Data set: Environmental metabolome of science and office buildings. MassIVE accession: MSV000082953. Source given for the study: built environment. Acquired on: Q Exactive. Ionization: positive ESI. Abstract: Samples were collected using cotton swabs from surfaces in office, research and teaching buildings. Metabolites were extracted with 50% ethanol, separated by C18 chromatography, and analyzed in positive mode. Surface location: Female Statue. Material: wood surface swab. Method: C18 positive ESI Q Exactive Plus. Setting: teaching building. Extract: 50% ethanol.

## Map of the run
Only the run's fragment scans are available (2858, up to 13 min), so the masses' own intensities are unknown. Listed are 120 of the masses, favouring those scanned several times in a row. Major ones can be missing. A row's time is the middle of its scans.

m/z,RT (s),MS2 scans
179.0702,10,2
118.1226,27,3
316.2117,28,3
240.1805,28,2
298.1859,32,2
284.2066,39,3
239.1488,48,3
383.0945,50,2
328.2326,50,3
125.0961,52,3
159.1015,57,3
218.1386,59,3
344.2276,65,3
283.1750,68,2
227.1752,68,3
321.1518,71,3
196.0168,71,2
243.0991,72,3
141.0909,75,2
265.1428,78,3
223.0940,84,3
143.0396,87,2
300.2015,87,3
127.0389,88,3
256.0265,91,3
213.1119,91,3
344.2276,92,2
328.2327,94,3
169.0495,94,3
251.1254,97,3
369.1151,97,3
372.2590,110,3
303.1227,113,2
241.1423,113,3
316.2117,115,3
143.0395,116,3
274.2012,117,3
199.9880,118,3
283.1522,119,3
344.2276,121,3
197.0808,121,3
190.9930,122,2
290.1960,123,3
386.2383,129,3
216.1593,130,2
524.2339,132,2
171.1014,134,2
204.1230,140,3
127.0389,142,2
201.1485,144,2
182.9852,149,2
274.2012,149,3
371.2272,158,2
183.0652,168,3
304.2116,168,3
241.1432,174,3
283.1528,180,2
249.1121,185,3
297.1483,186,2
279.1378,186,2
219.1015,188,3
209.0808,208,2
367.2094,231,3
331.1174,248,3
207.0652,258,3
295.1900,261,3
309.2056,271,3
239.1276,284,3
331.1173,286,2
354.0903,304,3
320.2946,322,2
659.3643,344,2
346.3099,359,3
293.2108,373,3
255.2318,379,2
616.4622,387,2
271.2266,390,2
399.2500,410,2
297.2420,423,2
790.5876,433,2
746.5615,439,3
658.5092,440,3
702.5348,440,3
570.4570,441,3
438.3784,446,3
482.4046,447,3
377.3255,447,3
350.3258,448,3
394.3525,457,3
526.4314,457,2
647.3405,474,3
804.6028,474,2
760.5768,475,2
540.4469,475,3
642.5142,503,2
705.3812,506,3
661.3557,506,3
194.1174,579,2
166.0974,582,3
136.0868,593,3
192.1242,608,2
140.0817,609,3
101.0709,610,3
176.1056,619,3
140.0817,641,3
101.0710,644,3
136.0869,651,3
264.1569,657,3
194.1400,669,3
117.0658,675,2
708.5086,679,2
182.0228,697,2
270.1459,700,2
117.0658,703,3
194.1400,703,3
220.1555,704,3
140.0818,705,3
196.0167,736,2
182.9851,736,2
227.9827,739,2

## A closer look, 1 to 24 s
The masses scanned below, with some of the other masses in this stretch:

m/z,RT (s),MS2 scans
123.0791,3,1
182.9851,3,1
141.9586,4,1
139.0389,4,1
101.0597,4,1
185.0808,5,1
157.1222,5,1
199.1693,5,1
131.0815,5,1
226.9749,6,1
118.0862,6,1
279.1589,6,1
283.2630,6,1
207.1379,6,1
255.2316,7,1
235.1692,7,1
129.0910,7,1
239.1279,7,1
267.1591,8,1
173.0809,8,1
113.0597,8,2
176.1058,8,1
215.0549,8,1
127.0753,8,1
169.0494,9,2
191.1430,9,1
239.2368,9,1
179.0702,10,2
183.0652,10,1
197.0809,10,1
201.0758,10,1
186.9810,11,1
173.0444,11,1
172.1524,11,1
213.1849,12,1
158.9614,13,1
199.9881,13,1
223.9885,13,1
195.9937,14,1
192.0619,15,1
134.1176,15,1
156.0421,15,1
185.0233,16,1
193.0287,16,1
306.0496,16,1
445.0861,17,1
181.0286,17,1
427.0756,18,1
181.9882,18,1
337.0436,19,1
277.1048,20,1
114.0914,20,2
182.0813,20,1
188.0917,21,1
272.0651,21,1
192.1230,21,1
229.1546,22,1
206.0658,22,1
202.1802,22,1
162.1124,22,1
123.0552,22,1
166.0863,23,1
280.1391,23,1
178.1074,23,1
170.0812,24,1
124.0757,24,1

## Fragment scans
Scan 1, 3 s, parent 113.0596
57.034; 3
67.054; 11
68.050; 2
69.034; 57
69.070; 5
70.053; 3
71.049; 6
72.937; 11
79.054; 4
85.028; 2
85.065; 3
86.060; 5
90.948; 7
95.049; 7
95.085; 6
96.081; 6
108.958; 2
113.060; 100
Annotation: The ion is C6H9O2+.
Annotated peaks:
- m/z 57.034 C3H5O+ (C3H4O lost)
- m/z 67.054 C5H7+ (CH2O2 lost)
- m/z 69.034 C4H5O+ (C2H4O lost)
- m/z 69.070 C5H9+ (CO2 lost)
- m/z 71.049 C4H7O+ (C2H2O lost)
- m/z 85.028 C4H5O2+ (C2H4 lost)
- m/z 85.065 C5H9O+ (CO lost)
- m/z 95.049 C6H7O+ (H2O lost)
- m/z 113.060 precursor
Possible structures for C6H10O3 [M+H-H2O]+ (probability):
- 0.14 (Hydroxyethyl)methacrylate, C=C(C)C(=O)OCCO
- 0.86 not listed

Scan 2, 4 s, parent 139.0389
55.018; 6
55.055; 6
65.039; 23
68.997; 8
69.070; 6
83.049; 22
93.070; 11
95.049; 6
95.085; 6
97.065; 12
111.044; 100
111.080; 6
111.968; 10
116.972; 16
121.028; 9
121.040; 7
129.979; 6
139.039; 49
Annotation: Ion C7H7O3+, likely [M+H]+ of C7H6O3; structure open.
Annotated peaks:
- m/z 55.018 C3H3O+ (C4H4O2 lost)
- m/z 55.055 C4H7+ (C3O3 lost)
- m/z 65.039 C5H5+ (C2H2O3 lost)
- m/z 68.997 C3HO2+ (C4H6O lost)
- m/z 83.049 C5H7O+ (C2O2 lost)
- m/z 95.049 C6H7O+ (CO2 lost)
- m/z 111.044 C6H7O2+ (CO lost)
- m/z 121.028 C7H5O2+ (H2O lost)
- m/z 139.039 precursor
Possible structures for C7H6O3 [M+H]+ (probability):
- 0.13 COC1=CC(=O)C=CC1=O
- 0.09 4-methoxycyclohexa-3,5-diene-1,2-dione, COC1=CC(=O)C(=O)C=C1
- 0.07 3-methoxy-[1,2]benzoquinone, COC1=CC=CC(=O)C1=O
- 0.05 2-hydroxy-5-methylcyclohexa-2,5-diene-1,4-dione, CC1=CC(=O)C(O)=CC1=O
- 0.04 4-(hydroxymethyl)cyclohexa-3,5-diene-1,2-dione, O=C1C=CC(CO)=CC1=O
- 0.62 not listed

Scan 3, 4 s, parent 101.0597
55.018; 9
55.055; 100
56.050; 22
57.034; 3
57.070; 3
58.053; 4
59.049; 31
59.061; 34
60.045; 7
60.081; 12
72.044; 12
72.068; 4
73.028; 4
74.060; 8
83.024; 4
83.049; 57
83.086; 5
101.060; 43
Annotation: Ion C5H9O2+, likely [M+H]+ of C5H8O2; structure open.
Annotated peaks:
- m/z 55.018 C3H3O+ (C2H6O lost)
- m/z 55.055 C4H7+ (CH2O2 lost)
- m/z 59.049 C3H7O+ (C2H2O lost)
- m/z 83.049 C5H7O+ (H2O lost)
- m/z 101.060 precursor
Possible structures for C5H8O2 [M+H]+ (probability):
- 0.24 5-valerolactone, O=C1CCCCO1
- 0.11 pent-2-enoic acid, CCC=CC(=O)O
- 0.03 4-ethyloxetan-2-one, CCC1CC(=O)O1
- 0.03 Cyclobutanecarboxylic acid, O=C(O)C1CCC1
- 0.59 not listed

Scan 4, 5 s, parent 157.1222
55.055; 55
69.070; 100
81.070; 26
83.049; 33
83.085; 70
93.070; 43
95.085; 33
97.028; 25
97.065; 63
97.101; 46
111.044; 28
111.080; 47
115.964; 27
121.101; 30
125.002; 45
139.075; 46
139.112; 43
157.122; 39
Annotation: Ion C9H17O2+, likely [M+H]+ of C9H16O2; structure open. Likely class: Lactones.
Annotated peaks:
- m/z 55.055 C4H7+
- m/z 69.070 C5H9+ (C4H8O2 lost)
- m/z 81.070 C6H9+ (C3H8O2 lost)
- m/z 83.049 C5H7O+ (C4H10O lost)
- m/z 83.085 C6H11+ (C3H6O2 lost)
- m/z 93.070 C7H9+
- m/z 95.085 C7H11+ (C2H6O2 lost)
- m/z 97.065 C6H9O+ (C3H8O lost)
- m/z 97.101 C7H13+ (C2H4O2 lost)
- m/z 111.080 C7H11O+ (C2H6O lost)
- m/z 121.101 C9H13+ (2 H2O lost)
- m/z 139.112 C9H15O+ (H2O lost)
- m/z 157.122 precursor
Possible structures for C9H16O2 [M+H]+ (probability):
- 0.07 Hept-trans-2-en-1-yl acetate, CCCCC=CCOC(C)=O
- 0.06 hex-2-en-1-yl propanoate, CCCC=CCOC(=O)CC
- 0.04 Delta-nonalactone, CCCCC1CCCC(=O)O1
- 0.03 Allyl hexanoate, C=CCOC(=O)CCCCC
- 0.80 not listed

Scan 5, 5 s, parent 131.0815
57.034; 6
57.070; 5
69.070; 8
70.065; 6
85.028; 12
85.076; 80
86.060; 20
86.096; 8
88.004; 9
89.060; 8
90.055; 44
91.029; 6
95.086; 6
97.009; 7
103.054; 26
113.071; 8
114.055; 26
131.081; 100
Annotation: The ion is C5H11N2O2+.
Annotated peaks:
- m/z 57.034 C3H5O+ (C2H6N2O lost)
- m/z 57.070 C4H9+ (CH2N2O2 lost)
- m/z 70.065 C4H8N+ (CH3NO2 lost)
- m/z 85.028 C4H5O2+ (CH6N2 lost)
- m/z 85.076 C4H9N2+ (CH2O2 lost)
- m/z 86.060 C4H8NO+ (CH3NO lost)
- m/z 89.060 C4H9O2+ (CH2N2 lost)
- m/z 90.055 C3H8NO2+ (C2H3N lost)
- m/z 113.071 C5H9N2O+ (H2O lost)
- m/z 114.055 C5H8NO2+ (NH3 lost)
- m/z 131.081 precursor

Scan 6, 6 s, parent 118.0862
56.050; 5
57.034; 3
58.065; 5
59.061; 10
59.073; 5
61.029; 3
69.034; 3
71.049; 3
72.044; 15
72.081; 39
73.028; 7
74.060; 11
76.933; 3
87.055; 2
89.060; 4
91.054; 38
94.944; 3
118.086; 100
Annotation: The ion is C5H12NO2+.
Annotated peaks:
- m/z 56.050 C3H6N+ (C2H6O2 lost)
- m/z 57.034 C3H5O+ (C2H7NO lost)
- m/z 58.065 C3H8N+ (C2H4O2 lost)
- m/z 61.029 C2H5O2+ (C3H7N lost)
- m/z 69.034 C4H5O+
- m/z 71.049 C4H7O+ (CH5NO lost)
- m/z 72.044 C3H6NO+ (C2H6O lost)
- m/z 72.081 C4H10N+ (CH2O2 lost)
- m/z 73.028 C3H5O2+ (C2H7N lost)
- m/z 74.060 C3H8NO+ (C2H4O lost)
- m/z 89.060 C4H9O2+ (CH3N lost)
- m/z 118.086 precursor

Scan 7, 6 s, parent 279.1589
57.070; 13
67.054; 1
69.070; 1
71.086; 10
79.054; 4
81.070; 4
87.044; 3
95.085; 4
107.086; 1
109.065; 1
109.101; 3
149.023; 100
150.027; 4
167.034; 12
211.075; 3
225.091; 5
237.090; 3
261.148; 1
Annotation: The ion is C16H23O4+.
Annotated peaks:
- m/z 57.070 C4H9+
- m/z 71.086 C5H11+
- m/z 79.054 C6H7+
- m/z 149.023 C8H5O3+
- m/z 167.034 C8H7O4+

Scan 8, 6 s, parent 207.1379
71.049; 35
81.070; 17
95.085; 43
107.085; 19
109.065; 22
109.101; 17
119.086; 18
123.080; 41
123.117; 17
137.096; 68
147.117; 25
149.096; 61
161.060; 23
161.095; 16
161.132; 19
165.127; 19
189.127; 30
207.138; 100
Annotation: The ion is C13H19O2+.
Annotated peaks:
- m/z 71.049 C4H7O+
- m/z 81.070 C6H9+
- m/z 95.085 C7H11+
- m/z 107.085 C8H11+
- m/z 109.065 C7H9O+ (C6H10O lost)
- m/z 109.101 C8H13+ (C5H6O2 lost)
- m/z 119.086 C9H11+ (C4H8O2 lost)
- m/z 123.080 C8H11O+ (C5H8O lost)
- m/z 123.117 C9H15+ (C4H4O2 lost)
- m/z 137.096 C9H13O+ (C4H6O lost)
- m/z 147.117 C11H15+ (C2H4O2 lost)
- m/z 149.096 C10H13O+ (C3H6O lost)
- m/z 161.095 C11H13O+ (C2H6O lost)
- m/z 161.132 C12H17+ (CH2O2 lost)
- m/z 165.127 C11H17O+ (C2H2O lost)
- m/z 189.127 C13H17O+ (H2O lost)
- m/z 207.138 precursor
Possible structures for C13H18O2 [M+H]+ (probability):
- 0.11 4-Oxo-b-ionone, CC(=O)C=CC1=C(C)C(=O)CCC1(C)C
- 0.03 3,5,5-trimethyl-4-(3-oxobutylidene)cyclohex-2-en-1-one, CC(=O)CC=C1C(C)=CC(=O)CC1(C)C
- 0.86 not listed

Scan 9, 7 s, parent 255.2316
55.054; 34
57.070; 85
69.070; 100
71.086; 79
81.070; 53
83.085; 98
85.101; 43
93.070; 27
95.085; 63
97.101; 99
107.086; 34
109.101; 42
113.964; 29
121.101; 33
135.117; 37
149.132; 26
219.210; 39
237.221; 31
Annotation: The ion is C16H31O2+.
Annotated peaks:
- m/z 55.054 C4H7+
- m/z 57.070 C4H9+
- m/z 69.070 C5H9+
- m/z 71.086 C5H11+
- m/z 81.070 C6H9+
- m/z 83.085 C6H11+
- m/z 85.101 C6H13+
- m/z 93.070 C7H9+
- m/z 95.085 C7H11+
- m/z 97.101 C7H13+
- m/z 107.086 C8H11+
- m/z 109.101 C8H13+
- m/z 121.101 C9H13+
- m/z 135.117 C10H15+
- m/z 219.210 C16H27+ (2 H2O lost)
- m/z 237.221 C16H29O+ (H2O lost)

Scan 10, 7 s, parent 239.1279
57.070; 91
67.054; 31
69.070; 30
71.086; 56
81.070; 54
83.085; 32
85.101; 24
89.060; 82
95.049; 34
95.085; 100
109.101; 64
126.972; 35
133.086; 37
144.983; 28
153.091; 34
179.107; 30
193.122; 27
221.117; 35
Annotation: Ion C13H19O4+, likely [M+H]+ of C13H18O4; structure open.
Annotated peaks:
- m/z 57.070 C4H9+
- m/z 67.054 C5H7+
- m/z 69.070 C5H9+
- m/z 71.086 C5H11+
- m/z 81.070 C6H9+
- m/z 83.085 C6H11+
- m/z 85.101 C6H13+
- m/z 89.060 C4H9O2+
- m/z 95.049 C6H7O+
- m/z 95.085 C7H11+
- m/z 109.101 C8H13+
- m/z 133.086 C6H13O3+
- m/z 153.091 C9H13O2+ (C4H6O2 lost)
- m/z 179.107 C11H15O2+ (C2H4O2 lost)
- m/z 193.122 C12H17O2+ (CH2O2 lost)
- m/z 221.117 C13H17O3+ (H2O lost)

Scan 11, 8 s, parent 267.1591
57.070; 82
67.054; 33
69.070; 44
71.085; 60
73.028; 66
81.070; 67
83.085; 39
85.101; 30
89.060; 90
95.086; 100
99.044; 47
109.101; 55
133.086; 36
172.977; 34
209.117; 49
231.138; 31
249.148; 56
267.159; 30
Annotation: The ion is C15H23O4+.
Annotated peaks:
- m/z 57.070 C4H9+
- m/z 67.054 C5H7+
- m/z 69.070 C5H9+
- m/z 71.085 C5H11+
- m/z 73.028 C3H5O2+
- m/z 81.070 C6H9+
- m/z 83.085 C6H11+
- m/z 85.101 C6H13+
- m/z 95.086 C7H11+
- m/z 99.044 C5H7O2+
- m/z 109.101 C8H13+
- m/z 209.117 C12H17O3+ (C3H6O lost)
- m/z 231.138 C15H19O2+ (2 H2O lost)
- m/z 249.148 C15H21O3+ (H2O lost)
- m/z 267.159 precursor

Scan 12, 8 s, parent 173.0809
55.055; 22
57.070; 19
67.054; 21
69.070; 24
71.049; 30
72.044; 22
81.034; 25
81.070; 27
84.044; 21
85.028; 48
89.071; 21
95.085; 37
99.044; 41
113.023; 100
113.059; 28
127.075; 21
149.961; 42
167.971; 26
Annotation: Ion C8H13O4+, likely [M+H]+ of C8H12O4; structure open.
Annotated peaks:
- m/z 55.055 C4H7+
- m/z 57.070 C4H9+
- m/z 67.054 C5H7+
- m/z 69.070 C5H9+
- m/z 71.049 C4H7O+
- m/z 81.034 C5H5O+ (C3H8O3 lost)
- m/z 81.070 C6H9+ (C2H4O4 lost)
- m/z 85.028 C4H5O2+ (C4H8O2 lost)
- m/z 95.085 C7H11+ (CH2O4 lost)
- m/z 99.044 C5H7O2+ (C3H6O2 lost)
- m/z 113.023 C5H5O3+ (C3H8O lost)
- m/z 113.059 C6H9O2+ (C2H4O2 lost)
- m/z 127.075 C7H11O2+ (CH2O2 lost)

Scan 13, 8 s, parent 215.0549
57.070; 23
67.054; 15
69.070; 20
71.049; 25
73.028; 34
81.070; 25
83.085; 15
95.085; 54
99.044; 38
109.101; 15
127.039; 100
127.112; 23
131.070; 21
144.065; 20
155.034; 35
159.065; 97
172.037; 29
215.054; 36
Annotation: The ion is C9H11O6+.
Annotated peaks:
- m/z 67.054 C5H7+
- m/z 69.070 C5H9+
- m/z 71.049 C4H7O+
- m/z 73.028 C3H5O2+
- m/z 81.070 C6H9+
- m/z 83.085 C6H11+
- m/z 99.044 C5H7O2+
- m/z 127.039 C6H7O3+ (C3H4O3 lost)
- m/z 131.070 C6H11O3+ (C3O3 lost)
- m/z 155.034 C7H7O4+ (C2H4O2 lost)
- m/z 159.065 C7H11O4+ (C2O2 lost)
- m/z 172.037 C7H8O5+•
- m/z 215.054 precursor

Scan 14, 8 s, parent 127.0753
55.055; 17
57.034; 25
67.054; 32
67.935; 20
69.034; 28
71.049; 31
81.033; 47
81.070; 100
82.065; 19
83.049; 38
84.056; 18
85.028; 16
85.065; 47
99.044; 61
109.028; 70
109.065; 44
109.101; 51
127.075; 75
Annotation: The ion is C7H11O2+.
Annotated peaks:
- m/z 55.055 C4H7+ (C3H4O2 lost)
- m/z 57.034 C3H5O+ (C4H6O lost)
- m/z 67.054 C5H7+ (C2H4O2 lost)
- m/z 69.034 C4H5O+ (C3H6O lost)
- m/z 71.049 C4H7O+ (C3H4O lost)
- m/z 81.033 C5H5O+ (C2H6O lost)
- m/z 81.070 C6H9+ (CH2O2 lost)
- m/z 83.049 C5H7O+ (C2H4O lost)
- m/z 85.028 C4H5O2+ (C3H6 lost)
- m/z 85.065 C5H9O+ (C2H2O lost)
- m/z 99.044 C5H7O2+ (C2H4 lost)
- m/z 109.065 C7H9O+ (H2O lost)
- m/z 127.075 precursor

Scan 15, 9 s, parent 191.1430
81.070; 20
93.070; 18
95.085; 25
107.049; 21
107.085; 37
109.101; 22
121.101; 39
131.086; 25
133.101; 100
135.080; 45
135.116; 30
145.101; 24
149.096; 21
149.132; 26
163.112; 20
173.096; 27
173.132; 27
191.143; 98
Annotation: The ion is C13H19O+.
Annotated peaks:
- m/z 81.070 C6H9+
- m/z 93.070 C7H9+ (C6H10O lost)
- m/z 95.085 C7H11+ (C6H8O lost)
- m/z 107.049 C7H7O+ (C6H12 lost)
- m/z 107.085 C8H11+ (C5H8O lost)
- m/z 109.101 C8H13+ (C5H6O lost)
- m/z 121.101 C9H13+ (C4H6O lost)
- m/z 131.086 C10H11+ (C3H8O lost)
- m/z 133.101 C10H13+ (C3H6O lost)
- m/z 135.080 C9H11O+ (C4H8 lost)
- m/z 135.116 C10H15+ (C3H4O lost)
- m/z 145.101 C11H13+ (C2H6O lost)
- m/z 149.096 C10H13O+ (C3H6 lost)
- m/z 149.132 C11H17+ (C2H2O lost)
- m/z 163.112 C11H15O+ (C2H4 lost)
- m/z 173.132 C13H17+ (H2O lost)
- m/z 191.143 precursor

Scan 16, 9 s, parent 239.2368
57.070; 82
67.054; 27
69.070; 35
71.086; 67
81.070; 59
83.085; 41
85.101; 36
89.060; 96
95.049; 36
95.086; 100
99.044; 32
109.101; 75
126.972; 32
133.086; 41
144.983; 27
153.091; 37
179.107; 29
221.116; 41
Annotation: The ion is C16H31O+.
Annotated peaks:
- m/z 57.070 C4H9+
- m/z 67.054 C5H7+
- m/z 69.070 C5H9+
- m/z 71.086 C5H11+
- m/z 81.070 C6H9+
- m/z 83.085 C6H11+
- m/z 85.101 C6H13+
- m/z 95.086 C7H11+
- m/z 109.101 C8H13+

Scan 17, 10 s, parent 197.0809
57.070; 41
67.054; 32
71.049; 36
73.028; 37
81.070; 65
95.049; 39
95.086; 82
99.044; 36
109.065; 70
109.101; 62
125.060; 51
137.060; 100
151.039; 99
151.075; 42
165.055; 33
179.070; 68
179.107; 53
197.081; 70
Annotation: Ion C10H13O4+, likely [M+H]+ of C10H12O4; structure open.
Annotated peaks:
- m/z 57.070 C4H9+
- m/z 67.054 C5H7+
- m/z 71.049 C4H7O+
- m/z 73.028 C3H5O2+
- m/z 81.070 C6H9+
- m/z 95.049 C6H7O+
- m/z 95.086 C7H11+
- m/z 99.044 C5H7O2+ (C5H6O2 lost)
- m/z 109.065 C7H9O+ (C3H4O3 lost)
- m/z 109.101 C8H13+ (C2O4 lost)
- m/z 125.060 C7H9O2+ (C3H4O2 lost)
- m/z 137.060 C8H9O2+ (C2H4O2 lost)
- m/z 151.039 C8H7O3+ (C2H6O lost)
- m/z 151.075 C9H11O2+ (CH2O2 lost)
- m/z 165.055 C9H9O3+ (CH4O lost)
- m/z 179.070 C10H11O3+ (H2O lost)
- m/z 197.081 precursor

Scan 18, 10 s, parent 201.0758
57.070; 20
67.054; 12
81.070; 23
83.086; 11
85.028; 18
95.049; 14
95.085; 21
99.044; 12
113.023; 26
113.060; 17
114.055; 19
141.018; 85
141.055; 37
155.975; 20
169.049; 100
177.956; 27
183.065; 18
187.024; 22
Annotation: The ion is C9H13O5+.
Annotated peaks:
- m/z 57.070 C4H9+
- m/z 67.054 C5H7+
- m/z 81.070 C6H9+
- m/z 83.086 C6H11+
- m/z 85.028 C4H5O2+
- m/z 95.049 C6H7O+
- m/z 95.085 C7H11+
- m/z 99.044 C5H7O2+
- m/z 113.023 C5H5O3+ (C4H8O2 lost)
- m/z 113.060 C6H9O2+ (C3H4O3 lost)
- m/z 141.018 C6H5O4+ (C3H8O lost)
- m/z 141.055 C7H9O3+ (C2H4O2 lost)
- m/z 169.049 C8H9O4+ (CH4O lost)
- m/z 183.065 C9H11O4+ (H2O lost)

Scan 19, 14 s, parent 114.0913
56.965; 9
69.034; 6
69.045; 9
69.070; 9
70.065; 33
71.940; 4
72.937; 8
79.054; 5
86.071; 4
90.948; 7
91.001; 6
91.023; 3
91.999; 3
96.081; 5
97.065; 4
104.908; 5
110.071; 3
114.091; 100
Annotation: The ion is C6H12NO+.
Annotated peaks:
- m/z 69.034 C4H5O+ (C2H7N lost)
- m/z 69.070 C5H9+ (CH3NO lost)
- m/z 70.065 C4H8N+ (C2H4O lost)
- m/z 79.054 C6H7+ (H2O + NH3 lost)
- m/z 96.081 C6H10N+ (H2O lost)
- m/z 97.065 C6H9O+ (NH3 lost)
- m/z 114.091 precursor
Possible structures (probability):
- 0.26 Aminocaproic acid, NCCCCCC(=O)O as [M+H-H2O]+
- 0.06 1-amino-2,2-dimethylcyclopropane-1-carbaldehyde, CC1(C)CC1(N)C=O as [M+H]+
- 0.68 not listed

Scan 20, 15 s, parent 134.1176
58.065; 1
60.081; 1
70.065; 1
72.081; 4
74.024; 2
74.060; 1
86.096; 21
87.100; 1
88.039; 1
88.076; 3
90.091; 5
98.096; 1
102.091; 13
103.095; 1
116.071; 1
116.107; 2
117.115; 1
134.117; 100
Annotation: The ion is C6H16NO2+.
Annotated peaks:
- m/z 70.065 C4H8N+
- m/z 72.081 C4H10N+ (C2H6O2 lost)
- m/z 74.060 C3H8NO+ (C3H8O lost)
- m/z 86.096 C5H12N+ (CH4O2 lost)
- m/z 88.076 C4H10NO+ (C2H6O lost)
- m/z 90.091 C4H12NO+ (C2H4O lost)
- m/z 102.091 C5H12NO+ (CH4O lost)
- m/z 116.107 C6H14NO+ (H2O lost)
- m/z 134.117 precursor

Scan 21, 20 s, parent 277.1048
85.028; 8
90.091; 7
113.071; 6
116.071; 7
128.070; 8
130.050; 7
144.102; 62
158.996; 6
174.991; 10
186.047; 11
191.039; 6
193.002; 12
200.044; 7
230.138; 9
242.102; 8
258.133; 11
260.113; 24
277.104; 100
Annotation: Low-mass fragments fit 144.102 C7H14NO2+, 130.050 C5H8NO3+, 128.070 C6H10NO2+, 116.071 C5H10NO2+, 113.071 C5H9N2O+, 90.091 C4H12NO+, 85.028 C4H5O2+.

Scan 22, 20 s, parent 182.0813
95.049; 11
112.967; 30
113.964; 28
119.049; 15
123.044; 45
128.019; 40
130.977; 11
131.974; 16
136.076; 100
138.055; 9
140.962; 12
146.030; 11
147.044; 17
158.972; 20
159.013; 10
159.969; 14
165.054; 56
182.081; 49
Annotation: Likely Tyrosine, NC(Cc1ccc(O)cc1)C(=O)O (C9H11NO3, [M+H]+).
Annotated peaks:
- m/z 95.049 C6H7O+ (*c1ccc(O)cc1)
- m/z 119.049 C8H7O+ (CH5NO2 lost)
- m/z 123.044 C7H7O2+ (C2H5NO lost)
- m/z 136.076 C8H10NO+ tyrosine immonium
- m/z 138.055 C7H8NO2+ (C2H4O lost)
- m/z 147.044 C9H7O2+ (H2O + NH3 lost)
- m/z 165.054 C9H9O3+ (NH3 lost)
- m/z 182.081 precursor
Possible structures for C9H11NO3 [M+H]+ (probability):
- 0.83 Tyrosine, NC(Cc1ccc(O)cc1)C(=O)O
- 0.17 not listed

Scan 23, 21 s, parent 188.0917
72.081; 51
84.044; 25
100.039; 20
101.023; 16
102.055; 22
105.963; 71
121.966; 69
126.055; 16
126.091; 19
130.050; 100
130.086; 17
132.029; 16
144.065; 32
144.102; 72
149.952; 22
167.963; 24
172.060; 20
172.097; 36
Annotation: Ion C8H14NO4+, likely [M+H]+ of C8H13NO4; structure open.
Annotated peaks:
- m/z 72.081 C4H10N+
- m/z 84.044 C4H6NO+
- m/z 100.039 C4H6NO2+ (C4H8O2 lost)
- m/z 101.023 C4H5O3+ (C4H9NO lost)
- m/z 102.055 C4H8NO2+ (C4H6O2 lost)
- m/z 126.055 C6H8NO2+ (C2H6O2 lost)
- m/z 126.091 C7H12NO+ (CH2O3 lost)
- m/z 130.050 C5H8NO3+ (C3H6O lost)
- m/z 130.086 C6H12NO2+ (C2H2O2 lost)
- m/z 132.029 C4H6NO4+ (C4H8 lost)
- m/z 144.065 C6H10NO3+ (C2H4O lost)
- m/z 144.102 C7H14NO2+ (CO2 lost)
- m/z 172.060 C7H10NO4+ (CH4 lost)
Possible structures (probability):
- 0.09 2-(Acetylamino)-2,6-Dideoxy-Alpha-Galactopyranose, CC(=O)NC1C(O)OC(C)C(O)C1O as [M+H-H2O]+
- 0.03 CC1(C)OC2C(=O)NC(CO)C2O1 as [M+H]+
- 0.88 not listed

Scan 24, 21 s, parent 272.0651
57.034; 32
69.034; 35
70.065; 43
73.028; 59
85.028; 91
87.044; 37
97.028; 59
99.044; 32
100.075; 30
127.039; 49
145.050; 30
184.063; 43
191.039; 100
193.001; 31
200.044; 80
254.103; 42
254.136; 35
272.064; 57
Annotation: Low-mass fragments fit 127.039 C6H7O3+, 99.044 C5H7O2+, 97.028 C5H5O2+, 87.044 C4H7O2+, 85.028 C4H5O2+, 73.028 C3H5O2+, 70.065 C4H8N+, 69.034 C4H5O+, 57.034 C3H5O+. Often a marker: 70.065 (proline immonium); isomers are possible.

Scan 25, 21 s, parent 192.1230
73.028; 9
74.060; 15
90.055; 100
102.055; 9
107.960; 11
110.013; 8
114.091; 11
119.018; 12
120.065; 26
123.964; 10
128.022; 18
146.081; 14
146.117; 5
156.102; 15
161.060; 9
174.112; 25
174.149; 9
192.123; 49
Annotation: Ion C8H18NO4+, likely [M+H]+ of C8H17NO4; structure open.
Annotated peaks:
- m/z 73.028 C3H5O2+
- m/z 74.060 C3H8NO+
- m/z 90.055 C3H8NO2+
- m/z 102.055 C4H8NO2+ (C4H10O2 lost)
- m/z 114.091 C6H12NO+ (C2H6O3 lost)
- m/z 120.065 C4H10NO3+ (C4H8O lost)
- m/z 146.081 C6H12NO3+ (C2H6O lost)
- m/z 146.117 C7H16NO2+ (CH2O2 lost)
- m/z 156.102 C8H14NO2+ (2 H2O lost)
- m/z 174.112 C8H16NO3+ (H2O lost)
- m/z 192.123 precursor
Possible structures for C8H17NO4 [M+H]+ (probability):
- 0.13 CCC(CO)(CO)NC(C)C(=O)O
- 0.06 CC(C)C(NC(C)C(O)O)C(=O)O
- 0.81 not listed

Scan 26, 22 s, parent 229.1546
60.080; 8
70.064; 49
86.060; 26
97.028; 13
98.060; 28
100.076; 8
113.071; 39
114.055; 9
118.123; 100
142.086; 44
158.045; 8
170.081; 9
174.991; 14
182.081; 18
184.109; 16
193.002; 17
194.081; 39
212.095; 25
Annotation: Low-mass fragments fit 170.081 C8H12NO3+, 142.086 C7H12NO2+, 118.123 C6H16NO+, 114.055 C5H8NO2+, 113.071 C5H9N2O+, 100.076 C5H10NO+, 98.060 C5H8NO+, 97.028 C5H5O2+, 86.060 C4H8NO+, 60.080 C3H10N+.

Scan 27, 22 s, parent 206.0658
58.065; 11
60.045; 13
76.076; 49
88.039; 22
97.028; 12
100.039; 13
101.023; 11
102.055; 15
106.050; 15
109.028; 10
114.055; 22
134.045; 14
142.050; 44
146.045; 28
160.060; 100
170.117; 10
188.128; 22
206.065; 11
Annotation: Ion C7H12NO6+, likely [M+H]+ of C7H11NO6; structure open. Likely class: Carboxylic acids and derivatives.
Annotated peaks:
- m/z 58.065 C3H8N+
- m/z 60.045 C2H6NO+
- m/z 76.076 C3H10NO+
- m/z 88.039 C3H6NO2+
- m/z 97.028 C5H5O2+
- m/z 100.039 C4H6NO2+
- m/z 101.023 C4H5O3+
- m/z 102.055 C4H8NO2+
- m/z 106.050 C3H8NO3+
- m/z 109.028 C6H5O2+
- m/z 114.055 C5H8NO2+ (C2H4O4 lost)
- m/z 134.045 C4H8NO4+ (C3H4O2 lost)
- m/z 142.050 C6H8NO3+ (CH2O2 + H2O lost)
- m/z 146.045 C5H8NO4+ (C2H4O2 lost)
- m/z 160.060 C6H10NO4+ (CH2O2 lost)
- m/z 206.065 precursor

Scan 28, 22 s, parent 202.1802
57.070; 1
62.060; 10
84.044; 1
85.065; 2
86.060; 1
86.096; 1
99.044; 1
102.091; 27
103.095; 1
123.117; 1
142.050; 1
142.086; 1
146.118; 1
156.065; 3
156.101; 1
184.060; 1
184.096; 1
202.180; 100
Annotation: Likely 4-Hydroxy-1-(2-hydroxyethyl)-2,2,6,6-tetramethylpiperidine, CC1(C)CC(O)CC(C)(C)N1CCO (C11H23NO2, [M+H]+).
Annotated peaks:
- m/z 62.060 C2H8NO+
- m/z 85.065 C5H9O+
- m/z 102.091 C5H12NO+
- m/z 123.117 C9H15+
- m/z 146.118 C7H16NO2+ (C4H8 lost)
- m/z 202.180 precursor
Possible structures for C11H23NO2 [M+H]+ (probability):
- 0.77 4-Hydroxy-1-(2-hydroxyethyl)-2,2,6,6-tetramethylpiperidine, CC1(C)CC(O)CC(C)(C)N1CCO
- 0.04 1-(2-hydroxyethyl)-2,2,5,6-tetramethylpiperidin-4-ol, CC1C(O)CC(C)(C)N(CCO)C1C
- 0.04 1-(2-hydroxyethyl)-2,2,5,5-tetramethylpiperidin-4-ol, CC1(C)CN(CCO)C(C)(C)CC1O
- 0.15 not listed

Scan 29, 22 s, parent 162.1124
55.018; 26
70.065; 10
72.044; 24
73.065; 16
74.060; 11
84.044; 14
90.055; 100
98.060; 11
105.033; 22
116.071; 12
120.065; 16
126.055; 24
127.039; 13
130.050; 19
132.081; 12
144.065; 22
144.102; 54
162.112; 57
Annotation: The ion is C7H16NO3+.
Annotated peaks:
- m/z 55.018 C3H3O+
- m/z 70.065 C4H8N+ (C3H8O3 lost)
- m/z 72.044 C3H6NO+ (C4H10O2 lost)
- m/z 73.065 C4H9O+ (C3H7NO2 lost)
- m/z 74.060 C3H8NO+ (C4H8O2 lost)
- m/z 84.044 C4H6NO+
- m/z 90.055 C3H8NO2+ (C4H8O lost)
- m/z 98.060 C5H8NO+
- m/z 116.071 C5H10NO2+ (C2H6O lost)
- m/z 120.065 C4H10NO3+ (C3H6 lost)
- m/z 144.102 C7H14NO2+ (H2O lost)
- m/z 162.112 precursor

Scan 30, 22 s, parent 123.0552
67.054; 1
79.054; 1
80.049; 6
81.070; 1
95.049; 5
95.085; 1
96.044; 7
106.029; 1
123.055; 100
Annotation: Likely Nicotinamide, NC(=O)c1cccnc1 (C6H6N2O, [M+H]+).
Annotated peaks:
- m/z 67.054 C5H7+ (CN2O lost)
- m/z 80.049 C5H6N+ (HNCO lost)
- m/z 96.044 C5H6NO+ (HCN lost)
- m/z 106.029 C6H4NO+ (NH3 lost)
- m/z 123.055 precursor
Possible structures for C6H6N2O [M+H]+ (probability):
- 0.83 Nicotinamide, NC(=O)c1cccnc1
- 0.17 not listed

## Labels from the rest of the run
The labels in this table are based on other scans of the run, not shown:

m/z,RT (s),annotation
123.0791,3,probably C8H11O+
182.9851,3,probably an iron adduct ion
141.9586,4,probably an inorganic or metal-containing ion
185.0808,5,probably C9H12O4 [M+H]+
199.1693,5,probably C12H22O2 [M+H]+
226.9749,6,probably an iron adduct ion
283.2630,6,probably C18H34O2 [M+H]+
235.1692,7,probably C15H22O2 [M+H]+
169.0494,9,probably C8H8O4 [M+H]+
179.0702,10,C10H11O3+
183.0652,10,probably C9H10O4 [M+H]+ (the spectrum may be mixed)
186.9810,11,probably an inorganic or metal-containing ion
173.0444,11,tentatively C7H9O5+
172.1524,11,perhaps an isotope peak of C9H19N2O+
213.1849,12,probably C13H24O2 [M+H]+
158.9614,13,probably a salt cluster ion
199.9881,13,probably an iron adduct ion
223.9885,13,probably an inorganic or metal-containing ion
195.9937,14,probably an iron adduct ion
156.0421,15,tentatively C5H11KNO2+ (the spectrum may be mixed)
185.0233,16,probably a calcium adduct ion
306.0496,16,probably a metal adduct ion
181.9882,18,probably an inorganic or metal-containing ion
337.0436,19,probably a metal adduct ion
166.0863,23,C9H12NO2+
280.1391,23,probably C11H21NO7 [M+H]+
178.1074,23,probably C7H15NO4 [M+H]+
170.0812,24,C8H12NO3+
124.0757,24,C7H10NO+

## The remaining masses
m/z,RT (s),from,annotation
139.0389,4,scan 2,probably C7H6O3 [M+H]+
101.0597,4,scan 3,probably C5H8O2 [M+H]+
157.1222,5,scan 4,probably C9H16O2 [M+H]+
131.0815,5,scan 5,C5H11N2O2+
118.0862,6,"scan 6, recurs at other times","C5H12NO2+ (perhaps background, or a peak's tail)"
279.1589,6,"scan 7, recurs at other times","C16H23O4+ (perhaps background, or a peak's tail)"
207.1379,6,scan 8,C13H19O2+
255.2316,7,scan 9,C16H31O2+
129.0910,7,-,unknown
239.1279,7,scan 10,probably C13H18O4 [M+H]+
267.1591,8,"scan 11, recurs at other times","C15H23O4+ (perhaps background, or a peak's tail)"
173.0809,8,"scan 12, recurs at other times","probably C8H12O4 [M+H]+ (perhaps background, or a peak's tail)"
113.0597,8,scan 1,C6H9O2+
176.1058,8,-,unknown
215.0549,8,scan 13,C9H11O6+
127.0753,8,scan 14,C7H11O2+
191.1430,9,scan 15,C13H19O+
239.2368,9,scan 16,C16H31O+
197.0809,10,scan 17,probably C10H12O4 [M+H]+
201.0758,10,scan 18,C9H13O5+
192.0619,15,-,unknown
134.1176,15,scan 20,C6H16NO2+
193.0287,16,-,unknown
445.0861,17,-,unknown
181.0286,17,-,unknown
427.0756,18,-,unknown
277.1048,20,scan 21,unknown
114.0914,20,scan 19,C6H12NO+
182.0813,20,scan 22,"likely Tyrosine, C9H11NO3 [M+H]+"
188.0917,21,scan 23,probably C8H13NO4 [M+H]+
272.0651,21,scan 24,unknown
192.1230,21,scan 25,probably C8H17NO4 [M+H]+
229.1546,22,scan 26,unknown
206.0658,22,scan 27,probably C7H11NO6 [M+H]+
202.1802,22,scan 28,"likely 4-Hydroxy-1-(2-hydroxyethyl)-2,2,6,6-tetramethylpiperidine, C11H23NO2 [M+H]+, usually a lab contaminant"
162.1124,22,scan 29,C7H16NO3+
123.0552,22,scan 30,"likely Nicotinamide, C6H6N2O [M+H]+"